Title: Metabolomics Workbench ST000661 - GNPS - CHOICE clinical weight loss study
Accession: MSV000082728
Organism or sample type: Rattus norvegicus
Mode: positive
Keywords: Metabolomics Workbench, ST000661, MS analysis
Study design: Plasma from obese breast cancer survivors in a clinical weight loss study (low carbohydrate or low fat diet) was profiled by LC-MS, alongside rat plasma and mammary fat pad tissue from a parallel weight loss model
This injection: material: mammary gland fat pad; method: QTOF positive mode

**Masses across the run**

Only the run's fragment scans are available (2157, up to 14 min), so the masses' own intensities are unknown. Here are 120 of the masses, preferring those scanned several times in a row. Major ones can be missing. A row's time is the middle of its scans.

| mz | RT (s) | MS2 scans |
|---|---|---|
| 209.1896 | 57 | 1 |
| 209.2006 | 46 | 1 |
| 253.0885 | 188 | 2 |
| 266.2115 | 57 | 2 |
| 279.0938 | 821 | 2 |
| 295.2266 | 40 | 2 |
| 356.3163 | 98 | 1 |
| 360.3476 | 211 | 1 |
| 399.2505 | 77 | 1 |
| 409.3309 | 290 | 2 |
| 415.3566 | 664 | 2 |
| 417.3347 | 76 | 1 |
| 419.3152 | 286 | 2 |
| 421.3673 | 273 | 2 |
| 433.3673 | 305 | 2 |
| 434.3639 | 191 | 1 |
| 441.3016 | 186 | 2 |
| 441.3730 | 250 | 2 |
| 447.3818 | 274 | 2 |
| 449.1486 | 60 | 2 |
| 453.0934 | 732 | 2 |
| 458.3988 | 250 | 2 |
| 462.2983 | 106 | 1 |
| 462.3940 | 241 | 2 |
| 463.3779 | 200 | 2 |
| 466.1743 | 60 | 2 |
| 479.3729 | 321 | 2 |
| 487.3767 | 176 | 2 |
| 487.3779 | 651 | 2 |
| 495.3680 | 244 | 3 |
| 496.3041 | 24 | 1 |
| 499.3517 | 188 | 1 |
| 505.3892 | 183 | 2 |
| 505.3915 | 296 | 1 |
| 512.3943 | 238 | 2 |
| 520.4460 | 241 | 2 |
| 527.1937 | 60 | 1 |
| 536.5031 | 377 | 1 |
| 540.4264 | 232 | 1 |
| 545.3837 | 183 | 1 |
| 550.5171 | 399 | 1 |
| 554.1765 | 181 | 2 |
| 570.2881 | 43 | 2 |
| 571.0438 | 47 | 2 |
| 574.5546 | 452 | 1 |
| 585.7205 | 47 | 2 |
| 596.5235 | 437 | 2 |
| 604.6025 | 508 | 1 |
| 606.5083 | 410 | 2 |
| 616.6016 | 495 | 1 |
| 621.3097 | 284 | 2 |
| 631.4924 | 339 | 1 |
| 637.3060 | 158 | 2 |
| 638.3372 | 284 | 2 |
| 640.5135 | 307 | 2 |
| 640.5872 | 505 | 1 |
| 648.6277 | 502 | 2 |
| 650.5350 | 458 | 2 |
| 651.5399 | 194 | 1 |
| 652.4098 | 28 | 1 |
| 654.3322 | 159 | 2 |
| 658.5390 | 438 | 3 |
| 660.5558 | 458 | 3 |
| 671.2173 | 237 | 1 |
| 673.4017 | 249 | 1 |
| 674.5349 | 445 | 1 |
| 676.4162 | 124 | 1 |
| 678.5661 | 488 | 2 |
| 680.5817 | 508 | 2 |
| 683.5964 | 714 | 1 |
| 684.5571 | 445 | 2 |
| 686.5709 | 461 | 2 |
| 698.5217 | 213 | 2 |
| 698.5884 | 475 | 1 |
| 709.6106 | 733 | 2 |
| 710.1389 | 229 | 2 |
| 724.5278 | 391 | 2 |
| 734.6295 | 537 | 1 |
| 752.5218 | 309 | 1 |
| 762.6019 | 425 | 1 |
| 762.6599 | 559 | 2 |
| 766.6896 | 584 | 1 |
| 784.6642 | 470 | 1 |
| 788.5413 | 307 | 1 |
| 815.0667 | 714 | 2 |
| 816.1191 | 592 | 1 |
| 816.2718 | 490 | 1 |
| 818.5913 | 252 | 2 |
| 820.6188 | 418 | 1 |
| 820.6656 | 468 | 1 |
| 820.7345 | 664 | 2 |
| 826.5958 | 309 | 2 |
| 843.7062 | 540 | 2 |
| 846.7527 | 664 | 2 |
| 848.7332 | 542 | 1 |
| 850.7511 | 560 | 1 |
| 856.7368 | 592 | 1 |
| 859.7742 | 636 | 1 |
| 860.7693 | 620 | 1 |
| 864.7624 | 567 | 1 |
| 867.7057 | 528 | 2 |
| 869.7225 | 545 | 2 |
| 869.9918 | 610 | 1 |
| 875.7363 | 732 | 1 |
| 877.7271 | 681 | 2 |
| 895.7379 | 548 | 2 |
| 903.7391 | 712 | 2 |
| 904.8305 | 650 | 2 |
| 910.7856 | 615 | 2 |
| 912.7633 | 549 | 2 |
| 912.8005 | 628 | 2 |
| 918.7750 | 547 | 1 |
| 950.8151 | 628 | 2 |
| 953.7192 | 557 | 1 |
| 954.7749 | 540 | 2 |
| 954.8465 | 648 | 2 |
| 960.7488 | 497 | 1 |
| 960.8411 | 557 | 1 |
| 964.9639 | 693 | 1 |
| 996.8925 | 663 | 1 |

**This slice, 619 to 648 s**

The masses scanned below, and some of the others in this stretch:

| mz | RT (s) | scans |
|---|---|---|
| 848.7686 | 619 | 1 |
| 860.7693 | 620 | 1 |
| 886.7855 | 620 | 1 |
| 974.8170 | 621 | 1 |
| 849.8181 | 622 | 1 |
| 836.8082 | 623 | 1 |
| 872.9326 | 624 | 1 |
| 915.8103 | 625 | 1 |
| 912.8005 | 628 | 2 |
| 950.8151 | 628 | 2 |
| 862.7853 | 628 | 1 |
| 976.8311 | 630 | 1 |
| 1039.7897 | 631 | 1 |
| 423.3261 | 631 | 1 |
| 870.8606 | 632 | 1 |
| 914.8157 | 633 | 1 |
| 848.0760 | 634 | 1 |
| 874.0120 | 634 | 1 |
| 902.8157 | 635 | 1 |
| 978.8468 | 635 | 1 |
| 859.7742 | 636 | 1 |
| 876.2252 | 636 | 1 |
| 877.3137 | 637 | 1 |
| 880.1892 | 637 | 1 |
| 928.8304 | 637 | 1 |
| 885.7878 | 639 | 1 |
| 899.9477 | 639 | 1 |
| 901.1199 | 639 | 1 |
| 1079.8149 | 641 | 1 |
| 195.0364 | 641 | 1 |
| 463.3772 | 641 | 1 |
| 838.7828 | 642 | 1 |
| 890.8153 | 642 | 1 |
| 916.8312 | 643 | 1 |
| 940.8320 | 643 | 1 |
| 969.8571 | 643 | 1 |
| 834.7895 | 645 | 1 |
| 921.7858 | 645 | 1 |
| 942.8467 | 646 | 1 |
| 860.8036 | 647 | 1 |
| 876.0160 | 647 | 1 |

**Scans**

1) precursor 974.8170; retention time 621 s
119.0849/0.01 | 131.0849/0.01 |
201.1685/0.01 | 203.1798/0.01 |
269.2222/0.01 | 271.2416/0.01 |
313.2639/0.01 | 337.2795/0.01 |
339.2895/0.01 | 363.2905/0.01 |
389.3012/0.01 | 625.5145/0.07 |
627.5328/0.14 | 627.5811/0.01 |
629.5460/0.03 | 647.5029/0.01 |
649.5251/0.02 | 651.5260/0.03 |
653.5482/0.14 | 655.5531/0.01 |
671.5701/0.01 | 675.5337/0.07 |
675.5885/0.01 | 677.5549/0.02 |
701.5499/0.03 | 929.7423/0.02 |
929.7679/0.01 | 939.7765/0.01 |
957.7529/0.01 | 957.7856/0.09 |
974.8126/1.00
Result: Ion formula C63H108NO6+; adduct and structure open. Likely class: Glycerolipids.
Peaks: 119.0849 = C9H11+; 131.0849 = C10H11+; 203.1798 = C15H23+; 339.2895 = C21H39O3+; 363.2905 = C23H39O3+; 627.5328 = C41H71O4+; 649.5251 = C39H71NO6+•; 651.5260 = C42H69NO4+•; 653.5482 = C43H73O4+; 675.5337 = C45H71O4+; 677.5549 = C45H73O4+; 701.5499 = C47H73O4+; 939.7765 = C63H103O5+ (loss of H2O + NH3); 957.7856 = C63H105O6+ (loss of NH3); 974.8126 = precursor

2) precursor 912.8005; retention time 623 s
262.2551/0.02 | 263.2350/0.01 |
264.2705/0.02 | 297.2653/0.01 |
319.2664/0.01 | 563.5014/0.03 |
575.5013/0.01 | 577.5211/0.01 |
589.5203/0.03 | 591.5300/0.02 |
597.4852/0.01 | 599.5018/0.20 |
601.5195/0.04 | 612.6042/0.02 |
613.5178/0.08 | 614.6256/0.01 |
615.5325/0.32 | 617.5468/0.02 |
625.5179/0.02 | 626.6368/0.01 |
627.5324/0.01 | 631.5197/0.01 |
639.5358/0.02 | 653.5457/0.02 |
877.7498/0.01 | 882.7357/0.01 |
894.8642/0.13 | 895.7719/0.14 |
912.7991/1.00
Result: triacylglycerol; TG 55:5; C58H102O6; [M+NH4]+.
Peaks: 264.2705 = C18H34N+; 563.5014 = C36H67O4+; 589.5203 = C38H69O4+; 599.5018 = C39H67O4+; 601.5195 = C39H69O4+; 613.5178 = C40H69O4+; 615.5325 = C40H71O4+; 625.5179 = C41H69O4+; 639.5358 = C42H71O4+; 895.7719 = C58H103O6+ (loss of NH3); 912.7991 = precursor

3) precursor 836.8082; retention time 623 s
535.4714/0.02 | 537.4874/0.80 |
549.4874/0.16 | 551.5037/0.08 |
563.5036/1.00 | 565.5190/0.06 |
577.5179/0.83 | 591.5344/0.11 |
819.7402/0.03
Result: Ion formula probably C53H106NO5+.

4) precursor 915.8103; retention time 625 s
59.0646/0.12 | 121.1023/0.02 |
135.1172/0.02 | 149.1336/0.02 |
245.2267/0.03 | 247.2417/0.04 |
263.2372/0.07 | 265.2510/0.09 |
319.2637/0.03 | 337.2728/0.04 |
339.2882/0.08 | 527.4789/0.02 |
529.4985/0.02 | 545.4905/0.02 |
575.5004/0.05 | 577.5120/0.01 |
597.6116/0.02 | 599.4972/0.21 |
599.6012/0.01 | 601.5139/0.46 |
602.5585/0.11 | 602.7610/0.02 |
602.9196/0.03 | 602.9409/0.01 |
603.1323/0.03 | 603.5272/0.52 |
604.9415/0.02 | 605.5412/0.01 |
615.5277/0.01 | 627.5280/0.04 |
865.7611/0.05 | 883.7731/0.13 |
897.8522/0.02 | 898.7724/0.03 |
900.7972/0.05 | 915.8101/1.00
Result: Ion formula probably C57H107N2O6+. Another ion of the same compound would help confirm this.
Peaks: 121.1023 = C9H13+; 135.1172 = C10H15+; 245.2267 = C18H29+; 247.2417 = C18H31+; 263.2372 = C18H31O+; 319.2637 = C21H35O2+; 337.2728 = C21H37O3+; 339.2882 = C21H39O3+; 527.4789 = C31H63N2O4+; 575.5004 = C32H67N2O6+; 599.4972 = C34H67N2O6+; 601.5139 = C34H69N2O6+; 627.5280 = C36H71N2O6+; 915.8101 = precursor

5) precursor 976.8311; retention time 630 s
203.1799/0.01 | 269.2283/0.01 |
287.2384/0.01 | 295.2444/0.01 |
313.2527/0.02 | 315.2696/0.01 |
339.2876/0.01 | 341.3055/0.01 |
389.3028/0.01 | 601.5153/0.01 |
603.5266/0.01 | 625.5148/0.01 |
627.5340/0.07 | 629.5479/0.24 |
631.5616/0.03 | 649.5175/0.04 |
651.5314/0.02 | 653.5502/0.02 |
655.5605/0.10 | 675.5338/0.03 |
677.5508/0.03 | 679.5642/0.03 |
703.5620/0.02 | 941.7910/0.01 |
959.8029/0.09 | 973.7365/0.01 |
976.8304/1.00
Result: Lipid: TG 60:8 (C63H106O6, [M+NH4]+).
Peaks: 313.2527 = C22H33O+; 341.3055 = C21H41O3+; 627.5340 = C41H71O4+; 629.5479 = C41H73O4+; 649.5175 = C43H69O4+; 651.5314 = C43H71O4+; 653.5502 = C43H73O4+; 675.5338 = C45H71O4+; 677.5508 = C45H73O4+; 679.5642 = C45H75O4+; 941.7910 = C63H105O5+ (loss of H2O + NH3); 959.8029 = C63H107O6+ (loss of NH3); 976.8304 = precursor

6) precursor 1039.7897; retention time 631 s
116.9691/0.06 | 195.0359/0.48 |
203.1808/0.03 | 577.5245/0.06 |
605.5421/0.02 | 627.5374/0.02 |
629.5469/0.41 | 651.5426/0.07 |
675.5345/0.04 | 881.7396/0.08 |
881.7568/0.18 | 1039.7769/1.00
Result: Ion formula probably C60H112O11P+.
Chance of each structure for C60H111O11P [M+H]+: CCCCCC=CCC=CCC=CCCCCCCCCC(=O)OCC(COP(=O)(O)OCC(CO)OC(=O)CCCCCCCCCCCCCCC)OC(=O)CCCCCCCCCCCCCCC, p=0.13; CCCCCC=CCC=CCC=CCCCCCCCCC(=O)OC(COC(=O)CCCCCCCCCCCCCCC)COP(=O)(O)OCC(CO)OC(=O)CCCCCCCCCCCCCCC, p=0.05; CCCCCC=CCC=CCCCCCCCC(=O)OC(COC(=O)CCCCCCCCCC=CCCCCCCCC)COP(=O)(O)OCC(CO)OC(=O)CCCCCCCCCCCCCCC, p=0.05; CCCC=CCC=CCCCCCCCC(=O)OCC(COP(=O)(O)OCC(CO)OC(=O)CCCCCCCCCCCCCCC)OC(=O)CCCCCCCCCCCC=CCCCCCCCC, p=0.04; CCCCCC=CCC=CCCCCCCCCCC(=O)OC(COC(=O)CCCCCCCC=CCCCCCCCC)COP(=O)(O)OCC(CO)OC(=O)CCCCCCCCCCCCCCC, p=0.04; not listed, p=0.69
Peaks: 203.1808 = C15H23+; 675.5345 = C38H76O7P+

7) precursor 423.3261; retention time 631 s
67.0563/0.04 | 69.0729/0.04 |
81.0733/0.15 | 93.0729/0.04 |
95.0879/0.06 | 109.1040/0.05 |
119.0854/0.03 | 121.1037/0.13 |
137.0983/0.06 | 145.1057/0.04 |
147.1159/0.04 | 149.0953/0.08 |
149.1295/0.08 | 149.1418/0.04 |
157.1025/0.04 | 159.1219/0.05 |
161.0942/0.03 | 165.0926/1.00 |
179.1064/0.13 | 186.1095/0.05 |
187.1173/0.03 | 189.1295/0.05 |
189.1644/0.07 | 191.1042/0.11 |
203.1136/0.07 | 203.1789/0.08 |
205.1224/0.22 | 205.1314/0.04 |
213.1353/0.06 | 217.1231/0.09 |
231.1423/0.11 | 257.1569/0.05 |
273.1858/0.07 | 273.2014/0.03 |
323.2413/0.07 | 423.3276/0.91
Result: Ion formula probably C29H43O2+. This scan alone may not settle the call.

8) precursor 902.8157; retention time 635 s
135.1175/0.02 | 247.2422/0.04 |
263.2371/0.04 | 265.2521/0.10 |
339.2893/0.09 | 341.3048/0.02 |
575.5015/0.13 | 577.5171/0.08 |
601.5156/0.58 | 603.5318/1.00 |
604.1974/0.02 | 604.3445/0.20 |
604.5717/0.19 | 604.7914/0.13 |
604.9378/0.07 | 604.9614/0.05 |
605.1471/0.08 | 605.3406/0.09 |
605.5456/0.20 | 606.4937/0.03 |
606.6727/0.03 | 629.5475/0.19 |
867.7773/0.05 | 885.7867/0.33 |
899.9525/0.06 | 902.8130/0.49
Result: [M+NH4]+ of TG 54:3, C57H104O6 (rule-based lipid annotation).
Peaks: 265.2521 = C18H33O+; 339.2893 = C21H39O3+; 575.5015 = C37H67O4+; 577.5171 = C37H69O4+; 603.5318 = C39H71O4+; 629.5475 = C41H73O4+; 867.7773 = C57H103O5+ (loss of H2O + NH3); 885.7867 = C57H105O6+ (loss of NH3); 902.8130 = precursor

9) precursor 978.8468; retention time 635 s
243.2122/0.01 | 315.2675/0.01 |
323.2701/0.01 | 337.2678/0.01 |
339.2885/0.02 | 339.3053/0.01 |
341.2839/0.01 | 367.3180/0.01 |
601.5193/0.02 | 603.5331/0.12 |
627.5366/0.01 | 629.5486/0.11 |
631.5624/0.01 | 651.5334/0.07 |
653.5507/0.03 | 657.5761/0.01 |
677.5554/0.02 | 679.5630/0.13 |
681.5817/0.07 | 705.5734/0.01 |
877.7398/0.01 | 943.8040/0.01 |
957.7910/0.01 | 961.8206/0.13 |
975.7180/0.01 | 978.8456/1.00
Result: [M+NH4]+ of TG 60:7, C63H108O6 (rule-based lipid annotation).
Peaks: 315.2675 = C22H35O+; 339.2885 = C21H39O3+; 339.3053 = C25H39+; 341.2839 = C24H37O+; 601.5193 = C39H69O4+; 603.5331 = C39H71O4+; 627.5366 = C41H71O4+; 629.5486 = C41H73O4+; 651.5334 = C43H71O4+; 653.5507 = C43H73O4+; 677.5554 = C45H73O4+; 679.5630 = C45H75O4+; 681.5817 = C45H77O4+; 961.8206 = C63H109O6+ (loss of NH3); 978.8456 = precursor

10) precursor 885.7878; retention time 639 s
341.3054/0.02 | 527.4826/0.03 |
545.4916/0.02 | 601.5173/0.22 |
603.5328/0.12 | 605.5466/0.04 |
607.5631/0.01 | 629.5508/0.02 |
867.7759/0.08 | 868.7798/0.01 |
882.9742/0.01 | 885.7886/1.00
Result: Elutes with scan 8, and the two masses fit one molecule, C57H104O6, as [M+NH4]+ there and [M+H]+ here. So this ion is probably C57H105O6+.
Peaks: 341.3054 = C21H41O3+; 527.4826 = C36H63O2+; 545.4916 = C36H65O3+; 601.5173 = C39H69O4+; 603.5328 = C39H71O4+; 629.5508 = C41H73O4+; 867.7759 = C57H103O5+ (loss of H2O); 885.7886 = precursor

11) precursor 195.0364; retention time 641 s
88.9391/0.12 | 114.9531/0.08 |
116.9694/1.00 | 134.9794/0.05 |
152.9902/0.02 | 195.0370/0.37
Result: Reads as inorganic or metal-containing ion.

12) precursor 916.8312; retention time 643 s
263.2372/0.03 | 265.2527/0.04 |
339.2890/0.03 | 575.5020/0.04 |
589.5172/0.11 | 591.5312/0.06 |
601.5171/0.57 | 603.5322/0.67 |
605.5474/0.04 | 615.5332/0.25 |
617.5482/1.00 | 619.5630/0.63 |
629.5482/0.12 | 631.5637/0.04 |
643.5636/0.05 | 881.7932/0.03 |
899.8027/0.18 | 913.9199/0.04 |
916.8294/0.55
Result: triacylglycerol; TG 55:3; C58H106O6; [M+NH4]+.
Peaks: 589.5172 = C38H69O4+; 601.5171 = C39H69O4+; 603.5322 = C39H71O4+; 615.5332 = C40H71O4+; 617.5482 = C40H73O4+; 619.5630 = C40H75O4+; 629.5482 = C41H73O4+; 643.5636 = C42H75O4+; 899.8027 = C58H107O6+ (loss of NH3); 916.8294 = precursor

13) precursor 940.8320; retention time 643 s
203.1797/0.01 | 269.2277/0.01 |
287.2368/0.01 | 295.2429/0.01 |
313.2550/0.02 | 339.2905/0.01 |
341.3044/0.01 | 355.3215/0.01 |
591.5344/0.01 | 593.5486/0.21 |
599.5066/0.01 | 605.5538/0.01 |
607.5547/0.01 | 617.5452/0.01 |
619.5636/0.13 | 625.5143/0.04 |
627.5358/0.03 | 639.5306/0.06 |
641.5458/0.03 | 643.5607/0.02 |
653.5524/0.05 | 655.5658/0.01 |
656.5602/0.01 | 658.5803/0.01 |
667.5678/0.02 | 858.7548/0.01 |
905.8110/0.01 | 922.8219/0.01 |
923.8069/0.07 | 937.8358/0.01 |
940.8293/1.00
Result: [M+NH4]+ of TG 57:5, C60H106O6 (rule-based lipid annotation). Only the total of carbons and double bonds is known.
Peaks: 287.2368 = C20H31O+; 295.2429 = C22H31+; 313.2550 = C22H33O+; 339.2905 = C21H39O3+; 341.3044 = C21H41O3+; 355.3215 = C22H43O3+; 591.5344 = C38H71O4+; 593.5486 = C38H73O4+; 619.5636 = C40H75O4+; 627.5358 = C41H71O4+; 653.5524 = C43H73O4+; 655.5658 = C43H75O4+; 656.5602 = C42H74NO4+; 667.5678 = C44H75O4+; 858.7548 = C54H100NO6+ (loss of C6H10); 923.8069 = C60H107O6+ (loss of NH3); 940.8293 = precursor

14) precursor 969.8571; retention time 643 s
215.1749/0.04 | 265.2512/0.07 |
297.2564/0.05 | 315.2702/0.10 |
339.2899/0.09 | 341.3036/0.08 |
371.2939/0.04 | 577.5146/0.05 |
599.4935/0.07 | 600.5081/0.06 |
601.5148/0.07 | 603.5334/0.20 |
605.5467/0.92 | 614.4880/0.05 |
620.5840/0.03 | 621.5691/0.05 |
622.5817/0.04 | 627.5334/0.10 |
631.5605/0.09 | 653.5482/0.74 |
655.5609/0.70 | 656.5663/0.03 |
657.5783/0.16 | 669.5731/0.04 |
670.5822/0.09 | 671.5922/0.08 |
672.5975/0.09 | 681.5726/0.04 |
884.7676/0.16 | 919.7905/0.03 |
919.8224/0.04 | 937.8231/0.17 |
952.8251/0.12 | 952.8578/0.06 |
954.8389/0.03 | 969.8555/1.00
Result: Ion formula probably C61H113N2O6+. Another ion of the same compound would help confirm this.
Peaks: 297.2564 = C22H33+; 315.2702 = C22H35O+; 339.2899 = C21H39O3+; 341.3036 = C21H41O3+; 371.2939 = C25H39O2+; 577.5146 = C32H69N2O6+; 601.5148 = C34H69N2O6+; 605.5467 = C34H73N2O6+; 631.5605 = C36H75N2O6+; 655.5609 = C38H75N2O6+; 670.5822 = C43H76NO4+; 671.5922 = C39H79N2O6+; 672.5975 = C43H78NO4+; 884.7676 = C56H102NO6+ (loss of C5H11N); 969.8555 = precursor

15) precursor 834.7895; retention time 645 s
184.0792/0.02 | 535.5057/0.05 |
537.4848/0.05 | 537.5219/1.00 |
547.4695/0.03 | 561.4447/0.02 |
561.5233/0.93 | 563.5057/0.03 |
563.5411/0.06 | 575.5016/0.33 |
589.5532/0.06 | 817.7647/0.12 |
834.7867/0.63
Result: Ion C53H104NO5+, likely [M+NH4]+ of C53H100O5; structure open. Likely class: Glycerolipids.
Peaks: 535.5057 = C35H67O3+; 537.5219 = C35H69O3+; 561.5233 = C37H69O3+; 563.5411 = C37H71O3+; 589.5532 = C39H73O3+; 817.7647 = C53H101O5+ (loss of NH3); 834.7867 = precursor

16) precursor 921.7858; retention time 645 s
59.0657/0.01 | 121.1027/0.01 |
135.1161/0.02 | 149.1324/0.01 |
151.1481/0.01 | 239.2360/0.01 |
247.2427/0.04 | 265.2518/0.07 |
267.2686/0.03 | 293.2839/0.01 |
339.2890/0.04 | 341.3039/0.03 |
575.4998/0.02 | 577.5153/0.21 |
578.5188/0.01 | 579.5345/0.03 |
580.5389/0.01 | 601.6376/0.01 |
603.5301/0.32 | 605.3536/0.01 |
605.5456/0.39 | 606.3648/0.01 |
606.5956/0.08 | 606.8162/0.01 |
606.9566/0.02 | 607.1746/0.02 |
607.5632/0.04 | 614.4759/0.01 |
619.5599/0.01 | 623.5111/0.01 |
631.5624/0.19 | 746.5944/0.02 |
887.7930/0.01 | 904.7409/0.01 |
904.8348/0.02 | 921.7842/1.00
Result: Comes out with scan 12, and the two masses fit one molecule, C58H106O6, as [M+NH4]+ there and [M+Na]+ here. That would make the ion C58H106NaO6+.
Peaks: 135.1161 = C10H15+; 247.2427 = C18H31+; 267.2686 = C18H35O+; 341.3039 = C21H41O3+; 575.4998 = C35H68NaO4+; 577.5153 = C35H70NaO4+; 603.5301 = C37H72NaO4+; 605.5456 = C37H74NaO4+; 631.5624 = C39H76NaO4+; 921.7842 = precursor

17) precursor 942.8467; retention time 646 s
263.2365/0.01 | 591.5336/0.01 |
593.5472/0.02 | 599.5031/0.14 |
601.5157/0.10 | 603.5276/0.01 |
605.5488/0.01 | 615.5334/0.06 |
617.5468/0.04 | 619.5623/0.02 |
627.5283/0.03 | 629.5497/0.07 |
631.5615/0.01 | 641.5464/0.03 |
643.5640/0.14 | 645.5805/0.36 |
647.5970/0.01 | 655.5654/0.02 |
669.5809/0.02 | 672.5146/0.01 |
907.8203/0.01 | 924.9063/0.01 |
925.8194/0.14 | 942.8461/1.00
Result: Lipid: TG 57:4 (C60H108O6, [M+NH4]+).
Peaks: 599.5031 = C39H67O4+; 615.5334 = C40H71O4+; 629.5497 = C41H73O4+; 643.5640 = C42H75O4+; 645.5805 = C42H77O4+; 655.5654 = C43H75O4+; 669.5809 = C44H77O4+; 925.8194 = C60H109O6+ (loss of NH3); 942.8461 = precursor

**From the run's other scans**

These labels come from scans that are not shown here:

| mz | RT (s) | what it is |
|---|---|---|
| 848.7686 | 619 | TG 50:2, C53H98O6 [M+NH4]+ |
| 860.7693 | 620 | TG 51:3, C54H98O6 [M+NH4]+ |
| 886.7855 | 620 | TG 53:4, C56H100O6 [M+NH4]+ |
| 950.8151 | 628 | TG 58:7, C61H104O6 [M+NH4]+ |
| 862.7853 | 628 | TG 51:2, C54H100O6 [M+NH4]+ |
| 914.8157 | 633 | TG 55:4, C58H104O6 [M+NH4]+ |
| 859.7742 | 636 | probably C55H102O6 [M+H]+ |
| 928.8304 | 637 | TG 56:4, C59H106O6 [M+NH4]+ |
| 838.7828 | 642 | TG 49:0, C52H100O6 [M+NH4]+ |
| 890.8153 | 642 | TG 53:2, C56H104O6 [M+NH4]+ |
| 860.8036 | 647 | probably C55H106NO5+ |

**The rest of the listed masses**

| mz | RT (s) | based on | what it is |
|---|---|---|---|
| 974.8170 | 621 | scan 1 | C63H108NO6+ |
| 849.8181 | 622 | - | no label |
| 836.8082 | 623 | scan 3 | tentatively C53H106NO5+ |
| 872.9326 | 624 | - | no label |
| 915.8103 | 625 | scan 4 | tentatively C57H107N2O6+ |
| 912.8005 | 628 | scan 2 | TG 55:5, C58H102O6 [M+NH4]+ |
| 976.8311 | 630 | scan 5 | TG 60:8, C63H106O6 [M+NH4]+ |
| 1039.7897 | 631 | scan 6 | tentatively C60H112O11P+ |
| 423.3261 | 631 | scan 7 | tentatively C29H43O2+ |
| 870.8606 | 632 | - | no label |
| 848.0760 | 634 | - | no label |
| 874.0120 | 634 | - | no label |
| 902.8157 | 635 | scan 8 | TG 54:3, C57H104O6 [M+NH4]+ |
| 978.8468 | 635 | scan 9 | TG 60:7, C63H108O6 [M+NH4]+ |
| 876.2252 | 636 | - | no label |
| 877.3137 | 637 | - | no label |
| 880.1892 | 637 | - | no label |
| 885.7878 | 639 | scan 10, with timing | probably [M+H]+ of the molecule that gives 902.8157 (TG 54:3) |
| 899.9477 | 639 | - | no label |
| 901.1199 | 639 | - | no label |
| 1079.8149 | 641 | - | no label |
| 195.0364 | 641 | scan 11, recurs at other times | probably an inorganic or metal-containing ion (perhaps background, or a peak's tail) |
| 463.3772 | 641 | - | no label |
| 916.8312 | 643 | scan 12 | TG 55:3, C58H106O6 [M+NH4]+ |
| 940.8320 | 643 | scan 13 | TG 57:5, C60H106O6 [M+NH4]+ |
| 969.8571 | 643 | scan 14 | tentatively C61H113N2O6+ |
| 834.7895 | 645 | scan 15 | probably C53H100O5 [M+NH4]+ |
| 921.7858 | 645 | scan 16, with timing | probably [M+Na]+ of the molecule that gives 916.8312 (TG 55:3) |
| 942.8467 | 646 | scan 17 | TG 57:4, C60H108O6 [M+NH4]+ |
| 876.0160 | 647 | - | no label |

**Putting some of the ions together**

- At 635 s, 2 masses probably come from one molecule, TG 54:3 (C57H104O6): 902.8157 [M+NH4]+ and 885.7878 [M+H]+.
- At 643 s, 2 masses probably come from one molecule, TG 55:3 (C58H106O6): 916.8312 [M+NH4]+ and 921.7858 [M+Na]+.